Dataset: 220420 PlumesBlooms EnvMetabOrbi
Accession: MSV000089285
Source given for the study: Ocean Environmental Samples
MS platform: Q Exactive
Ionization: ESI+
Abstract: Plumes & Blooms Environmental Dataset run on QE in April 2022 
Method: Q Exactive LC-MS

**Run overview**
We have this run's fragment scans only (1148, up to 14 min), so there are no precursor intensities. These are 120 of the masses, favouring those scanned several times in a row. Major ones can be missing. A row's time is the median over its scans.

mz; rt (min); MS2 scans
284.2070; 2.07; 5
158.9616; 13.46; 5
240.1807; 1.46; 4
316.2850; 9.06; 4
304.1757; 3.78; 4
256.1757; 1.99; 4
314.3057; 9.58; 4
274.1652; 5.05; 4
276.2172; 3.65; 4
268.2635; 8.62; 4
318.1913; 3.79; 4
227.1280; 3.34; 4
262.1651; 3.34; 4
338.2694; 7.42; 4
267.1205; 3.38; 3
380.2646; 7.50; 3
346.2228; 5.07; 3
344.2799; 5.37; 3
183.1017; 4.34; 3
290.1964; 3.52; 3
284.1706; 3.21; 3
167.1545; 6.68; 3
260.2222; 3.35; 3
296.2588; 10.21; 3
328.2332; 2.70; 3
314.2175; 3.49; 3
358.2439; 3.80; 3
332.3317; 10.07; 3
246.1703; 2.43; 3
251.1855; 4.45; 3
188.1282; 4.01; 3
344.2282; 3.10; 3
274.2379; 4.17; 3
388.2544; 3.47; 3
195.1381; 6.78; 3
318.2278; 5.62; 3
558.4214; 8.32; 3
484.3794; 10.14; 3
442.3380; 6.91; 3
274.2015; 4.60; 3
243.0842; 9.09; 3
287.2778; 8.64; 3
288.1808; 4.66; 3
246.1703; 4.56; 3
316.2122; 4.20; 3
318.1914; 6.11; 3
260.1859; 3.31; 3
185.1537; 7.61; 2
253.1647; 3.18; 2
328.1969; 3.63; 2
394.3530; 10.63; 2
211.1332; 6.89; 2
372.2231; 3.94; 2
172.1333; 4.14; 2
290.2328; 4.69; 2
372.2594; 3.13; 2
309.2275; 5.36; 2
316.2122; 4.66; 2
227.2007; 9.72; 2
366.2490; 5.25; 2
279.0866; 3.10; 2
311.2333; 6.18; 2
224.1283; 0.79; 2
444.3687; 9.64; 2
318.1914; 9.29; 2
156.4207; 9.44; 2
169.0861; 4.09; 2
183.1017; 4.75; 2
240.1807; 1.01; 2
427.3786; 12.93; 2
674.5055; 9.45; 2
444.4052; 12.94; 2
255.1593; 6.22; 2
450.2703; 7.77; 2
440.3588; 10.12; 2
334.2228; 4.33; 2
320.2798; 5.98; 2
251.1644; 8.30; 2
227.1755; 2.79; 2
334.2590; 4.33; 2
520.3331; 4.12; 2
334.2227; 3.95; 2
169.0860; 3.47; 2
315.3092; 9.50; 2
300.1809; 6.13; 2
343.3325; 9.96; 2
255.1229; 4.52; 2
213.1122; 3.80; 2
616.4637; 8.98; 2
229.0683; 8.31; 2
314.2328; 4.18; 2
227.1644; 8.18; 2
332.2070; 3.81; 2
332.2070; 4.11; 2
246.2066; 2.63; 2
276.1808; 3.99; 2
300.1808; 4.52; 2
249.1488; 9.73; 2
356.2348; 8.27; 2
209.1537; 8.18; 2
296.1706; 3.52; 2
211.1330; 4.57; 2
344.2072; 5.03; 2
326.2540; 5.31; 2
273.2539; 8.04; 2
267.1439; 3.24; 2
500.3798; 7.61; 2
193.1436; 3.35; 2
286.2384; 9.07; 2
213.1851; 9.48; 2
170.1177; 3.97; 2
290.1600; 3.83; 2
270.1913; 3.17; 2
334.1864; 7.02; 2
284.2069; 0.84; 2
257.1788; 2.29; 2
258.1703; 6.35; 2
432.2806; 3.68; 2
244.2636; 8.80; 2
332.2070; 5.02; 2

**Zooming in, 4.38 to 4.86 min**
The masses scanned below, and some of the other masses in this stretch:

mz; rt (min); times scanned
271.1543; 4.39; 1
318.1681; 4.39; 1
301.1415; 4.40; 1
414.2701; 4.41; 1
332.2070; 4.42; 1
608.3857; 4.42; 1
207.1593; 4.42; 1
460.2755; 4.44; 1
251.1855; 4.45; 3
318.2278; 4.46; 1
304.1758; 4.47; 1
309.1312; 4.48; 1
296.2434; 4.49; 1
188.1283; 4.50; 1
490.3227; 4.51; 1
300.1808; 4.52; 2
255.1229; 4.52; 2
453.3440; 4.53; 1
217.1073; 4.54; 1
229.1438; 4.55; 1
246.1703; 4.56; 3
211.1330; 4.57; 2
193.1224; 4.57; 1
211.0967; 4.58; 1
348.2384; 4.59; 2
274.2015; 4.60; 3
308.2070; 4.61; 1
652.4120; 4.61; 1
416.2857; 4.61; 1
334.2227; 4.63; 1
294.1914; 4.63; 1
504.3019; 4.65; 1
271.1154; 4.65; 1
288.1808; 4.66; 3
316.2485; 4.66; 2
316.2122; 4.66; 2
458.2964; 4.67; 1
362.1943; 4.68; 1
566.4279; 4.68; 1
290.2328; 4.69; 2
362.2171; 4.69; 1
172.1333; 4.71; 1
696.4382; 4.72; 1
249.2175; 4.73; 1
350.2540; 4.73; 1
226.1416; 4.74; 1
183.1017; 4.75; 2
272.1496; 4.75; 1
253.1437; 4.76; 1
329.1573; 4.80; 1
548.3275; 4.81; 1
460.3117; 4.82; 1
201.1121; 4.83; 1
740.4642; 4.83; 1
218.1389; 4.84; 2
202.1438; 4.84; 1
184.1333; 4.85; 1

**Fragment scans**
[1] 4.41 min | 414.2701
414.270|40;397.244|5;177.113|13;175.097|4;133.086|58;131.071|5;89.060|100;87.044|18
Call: Composition C18H40NO9+; not identified further. Estimated probability 0.99. Class: Organooxygen compounds.
Chance of each structure:
0.45 C=COCCOCCOCCOCCOCCOCCOCCOCCO as [M+NH4]+
0.21 NCCOCCOCCOCCOCCOCCOCCOCCOCCO as [M+H]+
0.04 CCCC(=O)OCCOCCOCCOCCOCCOCCOCCO as [M+NH4]+
0.30 not listed
Assigned peaks:
414.270 precursor
397.244 C18H37O9+ loss of NH3
177.113 C8H17O4+
133.086 C6H13O3+
131.071 C6H11O3+
89.060 C4H9O2+
87.044 C4H7O2+

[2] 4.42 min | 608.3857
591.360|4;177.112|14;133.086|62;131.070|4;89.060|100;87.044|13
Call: Level 3: C26H54O14 | [M+NH4]+ | HO-PEG13-OH or isomer | OCCOCCOCCOCCOCCOCCOCCOCCOCCOCCOCCOCCOCCO.
Assigned peaks:
177.112 C8H17O4+
133.086 C6H13O3+
89.060 C4H9O2+
87.044 C4H7O2+

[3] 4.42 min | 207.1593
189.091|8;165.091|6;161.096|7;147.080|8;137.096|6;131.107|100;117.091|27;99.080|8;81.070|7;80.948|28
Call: C10H23O4+; most likely C10H22O4 as [M+H]+. No structure assigned. Estimated probability 0.95. Class: Organooxygen compounds.
Chance of each structure for C10H22O4 [M+H]+:
0.16 COCC(C)OCC(C)OCC(C)O
0.04 3-[3-(3-methoxypropoxy)propoxy]propan-1-ol, COCCCOCCCOCCCO
0.80 not listed
Assigned peaks:
137.096 C9H13O+
131.107 C7H15O2+ loss of C3H8O2
117.091 C6H13O2+ loss of C4H10O2
99.080 C6H11O+
81.070 C6H9+

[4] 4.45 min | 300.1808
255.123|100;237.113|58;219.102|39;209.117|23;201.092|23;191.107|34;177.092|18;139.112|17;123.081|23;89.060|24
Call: C15H26NO5+; most likely C15H22O5 as [M+NH4]+. No structure assigned. Estimated probability 0.94.
Assigned peaks:
255.123 C13H19O5+ loss of C2H7N
237.113 C13H17O4+
219.102 C13H15O3+
209.117 C12H17O3+ loss of C3H9NO2
201.092 C13H13O2+
191.107 C12H15O2+
139.112 C9H15O+
89.060 C4H9O2+

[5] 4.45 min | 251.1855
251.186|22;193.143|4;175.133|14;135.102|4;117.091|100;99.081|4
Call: Composition C12H27O5+; not identified further. Estimated probability 1.00. Class: Organooxygen compounds.
Assigned peaks:
251.186 precursor
175.133 C9H19O3+ loss of C3H8O2
117.091 C6H13O2+
99.081 C6H11O+

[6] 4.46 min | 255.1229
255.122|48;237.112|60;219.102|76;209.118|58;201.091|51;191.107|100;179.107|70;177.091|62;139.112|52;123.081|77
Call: Composition C13H19O5+; not identified further. Estimated probability 1.00.
Assigned peaks:
255.122 precursor
237.112 C13H17O4+ loss of H2O
219.102 C13H15O3+ loss of 2 H2O
209.118 C12H17O3+ loss of CH2O2
201.091 C13H13O2+ loss of 3 H2O
191.107 C12H15O2+ loss of CH2O2 + H2O
179.107 C11H15O2+ loss of C2H4O3
177.091 C11H13O2+ loss of C2H6O3
139.112 C9H15O+

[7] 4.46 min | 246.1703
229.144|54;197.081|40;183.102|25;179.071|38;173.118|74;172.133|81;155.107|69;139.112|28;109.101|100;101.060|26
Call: Composition C12H24NO4+; not identified further. Estimated probability 1.00.
Assigned peaks:
229.144 C12H21O4+ loss of NH3
183.102 C10H15O3+
173.118 C9H17O3+ loss of C3H7NO
172.133 C9H18NO2+ loss of C3H6O2
155.107 C9H15O2+ loss of C3H9NO2
139.112 C9H15O+
109.101 C8H13+
101.060 C5H9O2+

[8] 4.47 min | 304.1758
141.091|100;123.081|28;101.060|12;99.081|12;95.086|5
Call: Composition C14H26NO6+; not identified further. Estimated probability 1.00.
Assigned peaks:
141.091 C8H13O2+
101.060 C5H9O2+
99.081 C6H11O+
95.086 C7H11+

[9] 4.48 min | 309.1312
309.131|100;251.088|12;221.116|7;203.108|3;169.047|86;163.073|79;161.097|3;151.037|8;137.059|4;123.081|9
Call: C14H22NaO6+; most likely C14H22O6 as [M+Na]+. No structure assigned. Estimated probability 0.97.
Assigned peaks:
309.131 precursor
221.116 C11H18NaO3+ loss of C3H4O3
169.047 C6H10NaO4+
163.073 C8H12NaO2+
151.037 C6H8NaO3+
137.059 C8H9O2+

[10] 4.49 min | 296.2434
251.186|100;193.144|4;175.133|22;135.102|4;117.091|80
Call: Tentatively CCOCC(C)OCC(C)OCC(C)OCC(C)O (C14H30O5, [M+NH4]+). Estimated probability 0.62. Class: Organooxygen compounds.
Chance of each structure for C14H30O5 [M+NH4]+:
0.62 CCOCC(C)OCC(C)OCC(C)OCC(C)O
0.06 2-[2-[2-(2-ethoxypropoxy)propoxy]propoxy]propan-1-ol, CCOC(C)COC(C)COC(C)COC(C)CO
0.32 not listed
Assigned peaks:
251.186 C12H27O5+ loss of C2H7N
135.102 C6H15O3+
117.091 C6H13O2+

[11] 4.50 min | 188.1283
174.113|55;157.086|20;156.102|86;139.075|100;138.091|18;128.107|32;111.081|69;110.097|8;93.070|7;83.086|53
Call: C9H18NO3+; most likely C9H17NO3 as [M+H]+. No structure assigned. Estimated probability 0.93. Class: Fatty Acyls.
Chance of each structure for C9H17NO3 [M+H]+:
0.35 methyl 8-amino-8-oxooctanoate, COC(=O)CCCCCCC(N)=O
0.04 9-amino-9-oxononanoic acid, NC(=O)CCCCCCCC(=O)O
0.61 not listed
Assigned peaks:
174.113 C8H16NO3+ loss of CH2
157.086 C8H13O3+ loss of CH5N
156.102 C8H14NO2+ loss of CH4O
139.075 C8H11O2+
138.091 C8H12NO+
128.107 C7H14NO+ loss of C2H4O2
111.081 C7H11O+ loss of C2H7NO2
110.097 C7H12N+ loss of C2H6O3
93.070 C7H9+
83.086 C6H11+

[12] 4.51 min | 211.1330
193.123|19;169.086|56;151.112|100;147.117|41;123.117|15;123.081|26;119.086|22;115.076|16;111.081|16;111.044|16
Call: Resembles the [M+H]+ spectrum of Methyl jasmonate (CCC=CCC1C(=O)CCC1CC(=O)OC, m/z 225.1485); the precursor differs by -CH2. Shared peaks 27, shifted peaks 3. Likely C12H18O3, observed as [M+H]+. The formula is firmer than the structure.
Assigned peaks:
193.123 C12H17O2+ loss of H2O
169.086 C9H13O3+ loss of C3H6
151.112 C10H15O+ loss of C2H4O2
147.117 C11H15+ loss of CH2O2 + H2O
123.117 C9H15+ loss of C3H4O3
119.086 C9H11+ loss of C3H8O3
111.081 C7H11O+

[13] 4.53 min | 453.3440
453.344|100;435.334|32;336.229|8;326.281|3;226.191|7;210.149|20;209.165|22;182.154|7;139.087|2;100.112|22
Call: Composition C24H45N4O4+; not identified further. Estimated probability 1.00. Class: Lactams.
Assigned peaks:
453.344 precursor
435.334 C24H43N4O3+ loss of H2O
336.229 C18H30N3O3+
326.281 C18H36N3O2+
226.191 C12H24N3O+
210.149 C12H20NO2+
209.165 C12H21N2O+
182.154 C11H20NO+
139.087 C7H11N2O+
100.112 C6H14N+

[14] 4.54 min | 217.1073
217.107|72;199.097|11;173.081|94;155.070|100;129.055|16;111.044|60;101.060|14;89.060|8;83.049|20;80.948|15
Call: Composition C10H17O5+; not identified further. Estimated probability 0.99.
Assigned peaks:
217.107 precursor
199.097 C10H15O4+ loss of H2O
173.081 C8H13O4+ loss of C2H4O
155.070 C8H11O3+ loss of C2H6O2
129.055 C6H9O3+ loss of C4H8O2
111.044 C6H7O2+
101.060 C5H9O2+
89.060 C4H9O2+
83.049 C5H7O+

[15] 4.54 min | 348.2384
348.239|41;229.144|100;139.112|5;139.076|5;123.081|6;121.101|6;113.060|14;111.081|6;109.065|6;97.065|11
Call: C17H34NO6+; most likely C17H30O6 as [M+NH4]+. No structure assigned. Estimated probability 0.89.
Assigned peaks:
348.239 precursor
229.144 C12H21O4+
139.112 C9H15O+
139.076 C8H11O2+
121.101 C9H13+
113.060 C6H9O2+
111.081 C7H11O+
109.065 C7H9O+
97.065 C6H9O+

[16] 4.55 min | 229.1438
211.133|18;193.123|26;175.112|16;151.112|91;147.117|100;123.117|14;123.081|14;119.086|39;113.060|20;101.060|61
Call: Composition C12H21O4+; not identified further. Estimated probability 1.00.
Assigned peaks:
211.133 C12H19O3+ loss of H2O
193.123 C12H17O2+ loss of 2 H2O
175.112 C12H15O+ loss of 3 H2O
151.112 C10H15O+ loss of C2H6O3
147.117 C11H15+
123.117 C9H15+
119.086 C9H11+
113.060 C6H9O2+
101.060 C5H9O2+

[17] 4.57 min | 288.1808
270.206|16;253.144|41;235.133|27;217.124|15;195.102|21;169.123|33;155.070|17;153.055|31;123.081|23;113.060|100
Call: C14H26NO5+; most likely C14H22O5 as [M+NH4]+. No structure assigned. Estimated probability 0.90.
Assigned peaks:
253.144 C14H21O4+ loss of H2O + NH3
235.133 C14H19O3+ loss of 2 H2O + NH3
195.102 C11H15O3+
169.123 C10H17O2+
155.070 C8H11O3+
153.055 C8H9O3+
113.060 C6H9O2+

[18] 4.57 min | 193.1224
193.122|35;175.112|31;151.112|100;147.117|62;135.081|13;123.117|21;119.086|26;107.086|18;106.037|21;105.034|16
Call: Elutes with scan 12, and together they fit one molecule, C12H18O3, as [M+H]+ there and [M+H-H2O]+ here. That would make the ion C12H17O2+.
Assigned peaks:
193.122 precursor
175.112 C12H15O+ loss of H2O
151.112 C10H15O+ loss of C2H2O
147.117 C11H15+ loss of CH2O2
135.081 C9H11O+ loss of C3H6O
123.117 C9H15+ loss of C3H2O2
119.086 C9H11+ loss of C3H6O2
107.086 C8H11+ loss of C4H6O2
105.034 C7H5O+ loss of C5H12O

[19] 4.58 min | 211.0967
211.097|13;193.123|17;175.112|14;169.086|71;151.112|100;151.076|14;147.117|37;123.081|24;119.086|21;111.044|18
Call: Composition C11H15O4+; not identified further. Estimated probability 0.99.
Assigned peaks:
211.097 precursor
169.086 C9H13O3+ loss of C2H2O
151.076 C9H11O2+ loss of C2H4O2
119.086 C9H11+ loss of C2H4O4
111.044 C6H7O2+

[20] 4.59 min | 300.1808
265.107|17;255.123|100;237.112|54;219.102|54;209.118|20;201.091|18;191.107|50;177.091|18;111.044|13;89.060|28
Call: C15H26NO5+; most likely C15H22O5 as [M+NH4]+. No structure assigned. Estimated probability 0.94.
Assigned peaks:
255.123 C13H19O5+ loss of C2H7N
237.112 C13H17O4+
219.102 C13H15O3+
209.118 C12H17O3+ loss of C3H9NO2
201.091 C13H13O2+
191.107 C12H15O2+
111.044 C6H7O2+
89.060 C4H9O2+

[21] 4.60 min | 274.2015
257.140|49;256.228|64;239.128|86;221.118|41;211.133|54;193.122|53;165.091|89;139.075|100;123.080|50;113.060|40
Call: Composition C14H28NO4+; not identified further. Estimated probability 0.97.
Assigned peaks:
211.133 C12H19O3+
193.122 C12H17O2+
139.075 C8H11O2+
113.060 C6H9O2+

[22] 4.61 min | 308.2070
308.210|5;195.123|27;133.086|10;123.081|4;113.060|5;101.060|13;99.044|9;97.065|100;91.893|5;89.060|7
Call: Ion formula probably C14H30NO6+. Estimated probability 0.50.
Assigned peaks:
308.210 precursor
195.123 C8H19O5+
133.086 C6H13O3+
113.060 C6H9O2+
101.060 C5H9O2+
99.044 C5H7O2+
97.065 C6H9O+
89.060 C4H9O2+

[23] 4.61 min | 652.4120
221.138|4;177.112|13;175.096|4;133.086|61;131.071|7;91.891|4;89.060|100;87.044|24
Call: Tentative: HO-PEG14-OH (C28H58O15, [M+NH4]+), OCCOCCOCCOCCOCCOCCOCCOCCOCCOCCOCCOCCOCCOCCO, or a close isomer.
Assigned peaks:
177.112 C8H17O4+
175.096 C8H15O4+
133.086 C6H13O3+
131.071 C6H11O3+
89.060 C4H9O2+
87.044 C4H7O2+

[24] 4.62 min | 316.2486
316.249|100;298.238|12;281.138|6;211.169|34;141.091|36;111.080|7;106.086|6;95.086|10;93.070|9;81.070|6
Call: Composition C17H34NO4+; not identified further. Estimated probability 0.97.
Assigned peaks:
316.249 precursor
298.238 C17H32NO3+ loss of H2O
211.169 C13H23O2+
141.091 C8H13O2+
111.080 C7H11O+
106.086 C4H12NO2+
95.086 C7H11+
93.070 C7H9+
81.070 C6H9+

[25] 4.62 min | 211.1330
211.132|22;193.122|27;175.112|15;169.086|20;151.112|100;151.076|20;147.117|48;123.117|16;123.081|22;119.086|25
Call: Composition C12H19O3+; not identified further. Estimated probability 1.00.
Assigned peaks:
211.132 precursor
193.122 C12H17O2+ loss of H2O
175.112 C12H15O+ loss of 2 H2O
169.086 C9H13O3+ loss of C3H6
151.112 C10H15O+ loss of C2H4O2
151.076 C9H11O2+ loss of C3H8O
147.117 C11H15+ loss of CH2O2 + H2O
123.117 C9H15+ loss of C3H4O3
119.086 C9H11+ loss of C3H8O3

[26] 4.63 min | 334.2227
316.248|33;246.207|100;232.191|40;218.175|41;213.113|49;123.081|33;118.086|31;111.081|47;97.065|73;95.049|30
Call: Composition C16H32NO6+; not identified further. Estimated probability 0.95.
Assigned peaks:
246.207 C13H28NO3+ loss of C3H4O3
232.191 C12H26NO3+
218.175 C11H24NO3+
111.081 C7H11O+
97.065 C6H9O+
95.049 C6H7O+

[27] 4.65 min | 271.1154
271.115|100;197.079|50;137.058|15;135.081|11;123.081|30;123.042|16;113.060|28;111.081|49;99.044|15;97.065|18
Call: C11H20NaO6+; most likely C11H20O6 as [M+Na]+. No structure assigned. This ion alone may not settle the call. Estimated probability 0.88.
Assigned peaks:
271.115 precursor
197.079 C8H14NaO4+ loss of C3H6O2
137.058 C6H10NaO2+
135.081 C9H11O+
123.042 C5H8NaO2+
113.060 C6H9O2+
111.081 C7H11O+
99.044 C5H7O2+
97.065 C6H9O+

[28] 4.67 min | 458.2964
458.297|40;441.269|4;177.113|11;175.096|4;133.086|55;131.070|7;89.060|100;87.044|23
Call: C20H44NO10+; most likely C20H40O10 as [M+NH4]+. No structure assigned. Estimated probability 0.92. Class: Organooxygen compounds.
Chance of each structure:
0.15 1,4,7,10,13,16,19,22,25,28-decaoxacyclotriacontane, C1COCCOCCOCCOCCOCCOCCOCCOCCOCCO1 as [M+NH4]+
0.11 NCCOCCOCCOCCOCCOCCOCCOCCOCCOCCO as [M+H]+
0.08 C=COCCOCCOCCOCCOCCOCCOCCOCCOCCO as [M+NH4]+ (in silico)
0.66 not listed
Assigned peaks:
458.297 precursor
441.269 C20H41O10+ loss of NH3
177.113 C8H17O4+
133.086 C6H13O3+
131.070 C6H11O3+
89.060 C4H9O2+
87.044 C4H7O2+

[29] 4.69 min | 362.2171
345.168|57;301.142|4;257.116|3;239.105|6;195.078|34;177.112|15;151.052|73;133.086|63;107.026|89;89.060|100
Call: By mass alone: 133.086 C6H13O3+, 89.060 C4H9O2+. Commonly read as 133.086 (polyethylene glycol unit), 89.060 (polyethylene glycol unit), though other structures fit.

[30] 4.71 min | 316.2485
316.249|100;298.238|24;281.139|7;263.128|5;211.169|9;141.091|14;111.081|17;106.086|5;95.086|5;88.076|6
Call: Composition C17H34NO4+; not identified further. Estimated probability 0.97.
Assigned peaks:
316.249 precursor
298.238 C17H32NO3+ loss of H2O
211.169 C13H23O2+
141.091 C8H13O2+
111.081 C7H11O+
106.086 C4H12NO2+
95.086 C7H11+
88.076 C4H10NO+

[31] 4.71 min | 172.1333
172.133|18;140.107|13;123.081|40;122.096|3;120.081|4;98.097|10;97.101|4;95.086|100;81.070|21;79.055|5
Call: Composition C9H18NO2+; not identified further. Estimated probability 0.97.
Assigned peaks:
172.133 precursor
140.107 C8H14NO+ loss of CH4O
120.081 C8H10N+
98.097 C6H12N+ loss of C3H6O2
95.086 C7H11+ loss of C2H7NO2
81.070 C6H9+ loss of C3H9NO2
79.055 C6H7+

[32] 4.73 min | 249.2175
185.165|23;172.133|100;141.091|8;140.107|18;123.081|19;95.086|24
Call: Candidate ion formulas, none certain: C12H29N2O3+ 0.76. Under C12H29N2O3+: fragments: 185.165 C10H21N2O+, 172.133 C9H18NO2+, 95.086 C7H11+.

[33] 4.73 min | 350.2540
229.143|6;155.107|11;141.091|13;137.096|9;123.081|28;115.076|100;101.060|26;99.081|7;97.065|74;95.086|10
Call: C17H36NO6+; most likely C17H32O6 as [M+NH4]+. No structure assigned. Estimated probability 0.95.
Assigned peaks:
155.107 C9H15O2+
141.091 C8H13O2+
137.096 C9H13O+
115.076 C6H11O2+
101.060 C5H9O2+
99.081 C6H11O+
97.065 C6H9O+
95.086 C7H11+

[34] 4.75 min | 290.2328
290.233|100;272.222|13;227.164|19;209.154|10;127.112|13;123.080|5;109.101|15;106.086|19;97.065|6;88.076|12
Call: Ion formula probably C15H32NO4+. Estimated probability 0.82.
Assigned peaks:
290.233 precursor
272.222 C15H30NO3+ loss of H2O
227.164 C13H23O3+
209.154 C13H21O2+
127.112 C8H15O+
109.101 C8H13+
97.065 C6H9O+

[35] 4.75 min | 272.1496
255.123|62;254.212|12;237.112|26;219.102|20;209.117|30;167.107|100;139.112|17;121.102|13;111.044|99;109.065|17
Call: C13H22NO5+; most likely C13H18O5 as [M+NH4]+. No structure assigned. Estimated probability 0.97.
Assigned peaks:
255.123 C13H19O5+ loss of NH3
237.112 C13H17O4+ loss of H2O + NH3
219.102 C13H15O3+ loss of 2 H2O + NH3
209.117 C12H17O3+ loss of CH5NO2
167.107 C10H15O2+
139.112 C9H15O+
121.102 C9H13+
111.044 C6H7O2+
109.065 C7H9O+

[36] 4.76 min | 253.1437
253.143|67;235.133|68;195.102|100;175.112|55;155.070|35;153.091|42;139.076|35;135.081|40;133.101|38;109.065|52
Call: Composition C14H21O4+; not identified further. Estimated probability 0.98.
Assigned peaks:
253.143 precursor
235.133 C14H19O3+ loss of H2O
195.102 C11H15O3+ loss of C3H6O
175.112 C12H15O+ loss of C2H6O3
155.070 C8H11O3+ loss of C6H10O
153.091 C9H13O2+
139.076 C8H11O2+
135.081 C9H11O+
133.101 C10H13+
109.065 C7H9O+

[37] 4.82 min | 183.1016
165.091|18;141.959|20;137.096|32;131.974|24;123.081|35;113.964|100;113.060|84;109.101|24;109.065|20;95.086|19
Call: C10H15O3+; most likely C10H14O3 as [M+H]+. No structure assigned. Estimated probability 0.77.
Assigned peaks:
165.091 C10H13O2+ loss of H2O
137.096 C9H13O+ loss of CH2O2
113.060 C6H9O2+ loss of C4H6O
109.101 C8H13+ loss of C2H2O3
109.065 C7H9O+ loss of C3H6O2
95.086 C7H11+ loss of C3H4O3

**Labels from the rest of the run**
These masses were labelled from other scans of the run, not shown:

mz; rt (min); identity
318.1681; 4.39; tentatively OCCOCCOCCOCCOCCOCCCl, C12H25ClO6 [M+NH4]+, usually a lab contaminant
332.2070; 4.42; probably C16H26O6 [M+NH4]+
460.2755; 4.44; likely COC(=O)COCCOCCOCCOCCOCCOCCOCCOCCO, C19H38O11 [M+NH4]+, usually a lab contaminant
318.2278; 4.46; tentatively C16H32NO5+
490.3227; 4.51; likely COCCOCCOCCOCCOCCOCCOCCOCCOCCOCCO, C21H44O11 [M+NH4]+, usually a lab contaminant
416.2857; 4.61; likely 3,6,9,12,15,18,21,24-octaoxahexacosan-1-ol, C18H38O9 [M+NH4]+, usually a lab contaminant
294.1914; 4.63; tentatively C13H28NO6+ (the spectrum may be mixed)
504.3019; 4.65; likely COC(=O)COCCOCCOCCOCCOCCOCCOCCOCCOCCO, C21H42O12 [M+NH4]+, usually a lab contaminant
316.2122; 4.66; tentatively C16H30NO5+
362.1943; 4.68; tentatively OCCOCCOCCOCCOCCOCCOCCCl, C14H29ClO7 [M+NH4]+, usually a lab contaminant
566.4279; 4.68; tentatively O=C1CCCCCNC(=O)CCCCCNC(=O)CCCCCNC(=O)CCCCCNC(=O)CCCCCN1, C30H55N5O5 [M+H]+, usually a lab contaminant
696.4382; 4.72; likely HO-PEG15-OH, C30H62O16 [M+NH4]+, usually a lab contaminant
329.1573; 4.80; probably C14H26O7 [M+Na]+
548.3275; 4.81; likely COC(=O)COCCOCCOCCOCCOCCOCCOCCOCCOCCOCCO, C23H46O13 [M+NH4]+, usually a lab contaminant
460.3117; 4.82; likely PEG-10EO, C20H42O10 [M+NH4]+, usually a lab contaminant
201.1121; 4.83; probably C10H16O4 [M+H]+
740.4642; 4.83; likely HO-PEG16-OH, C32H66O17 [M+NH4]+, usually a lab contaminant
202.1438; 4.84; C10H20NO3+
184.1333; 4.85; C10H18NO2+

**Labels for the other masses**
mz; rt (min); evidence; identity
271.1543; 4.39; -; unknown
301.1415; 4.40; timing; probably [M+H]+ of the molecule that gives 318.1681 (tentatively OCCOCCOCCOCCOCCOCCCl), usually a lab contaminant
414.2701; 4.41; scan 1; C18H40NO9+, in a PEG-type series, so probably a contaminant
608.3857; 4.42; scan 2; tentatively HO-PEG13-OH or an isomer, C26H54O14 [M+NH4]+, usually a lab contaminant
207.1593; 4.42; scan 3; probably C10H22O4 [M+H]+
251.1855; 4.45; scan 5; C12H27O5+
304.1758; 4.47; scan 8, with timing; probably [M+NH4]+ of the molecule that gives 309.1312 (C14H22O6)
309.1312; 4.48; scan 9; probably C14H22O6 [M+Na]+
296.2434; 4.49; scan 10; tentatively CCOCC(C)OCC(C)OCC(C)OCC(C)O, C14H30O5 [M+NH4]+, usually a lab contaminant
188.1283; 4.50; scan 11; probably C9H17NO3 [M+H]+
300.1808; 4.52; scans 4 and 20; probably C15H22O5 [M+NH4]+
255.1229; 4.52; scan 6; C13H19O5+
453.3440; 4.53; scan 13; C24H45N4O4+
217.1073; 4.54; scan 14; C10H17O5+
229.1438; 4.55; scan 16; C12H21O4+
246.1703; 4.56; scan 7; C12H24NO4+
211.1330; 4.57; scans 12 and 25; probably C12H18O3 [M+H]+
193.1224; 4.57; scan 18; C12H17O2+
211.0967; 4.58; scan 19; C11H15O4+
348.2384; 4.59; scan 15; probably C17H30O6 [M+NH4]+
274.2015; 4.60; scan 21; C14H28NO4+
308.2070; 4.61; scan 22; tentatively C14H30NO6+
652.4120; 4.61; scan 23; tentatively HO-PEG14-OH or an isomer, C28H58O15 [M+NH4]+, usually a lab contaminant
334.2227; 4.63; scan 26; C16H32NO6+
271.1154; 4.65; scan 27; probably C11H20O6 [M+Na]+
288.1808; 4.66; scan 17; probably C14H22O5 [M+NH4]+
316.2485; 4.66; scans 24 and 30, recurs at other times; C17H34NO4+ (perhaps background, or a peak's tail)
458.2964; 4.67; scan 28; probably C20H40O10 [M+NH4]+, in a PEG-type series, so probably a contaminant
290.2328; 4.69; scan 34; tentatively C15H32NO4+
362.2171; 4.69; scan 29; unknown
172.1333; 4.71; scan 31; C9H18NO2+
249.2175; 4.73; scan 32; unknown
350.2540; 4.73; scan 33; probably C17H32O6 [M+NH4]+
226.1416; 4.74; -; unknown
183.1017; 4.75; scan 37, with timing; probably [M+H-H2O]+ of the molecule that gives 201.1121 (C10H16O4)
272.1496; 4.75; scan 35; probably C13H18O5 [M+NH4]+
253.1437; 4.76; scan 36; C14H21O4+
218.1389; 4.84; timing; probably [M+NH4]+ of the molecule that gives 201.1121 (C10H16O4)

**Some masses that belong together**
- At 4.39 min, 2 masses probably come from one molecule, tentatively OCCOCCOCCOCCOCCOCCCl (C12H25ClO6), usually a lab contaminant: 318.1681 [M+NH4]+ and 301.1415 [M+H]+.
- At 4.48 min, 2 masses probably come from one molecule, C14H22O6: 309.1312 [M+Na]+ and 304.1758 [M+NH4]+.
- At 4.83 min, 3 masses probably come from one molecule, C10H16O4: 201.1121 [M+H]+, 218.1389 [M+NH4]+ and 183.1017 [M+H-H2O]+.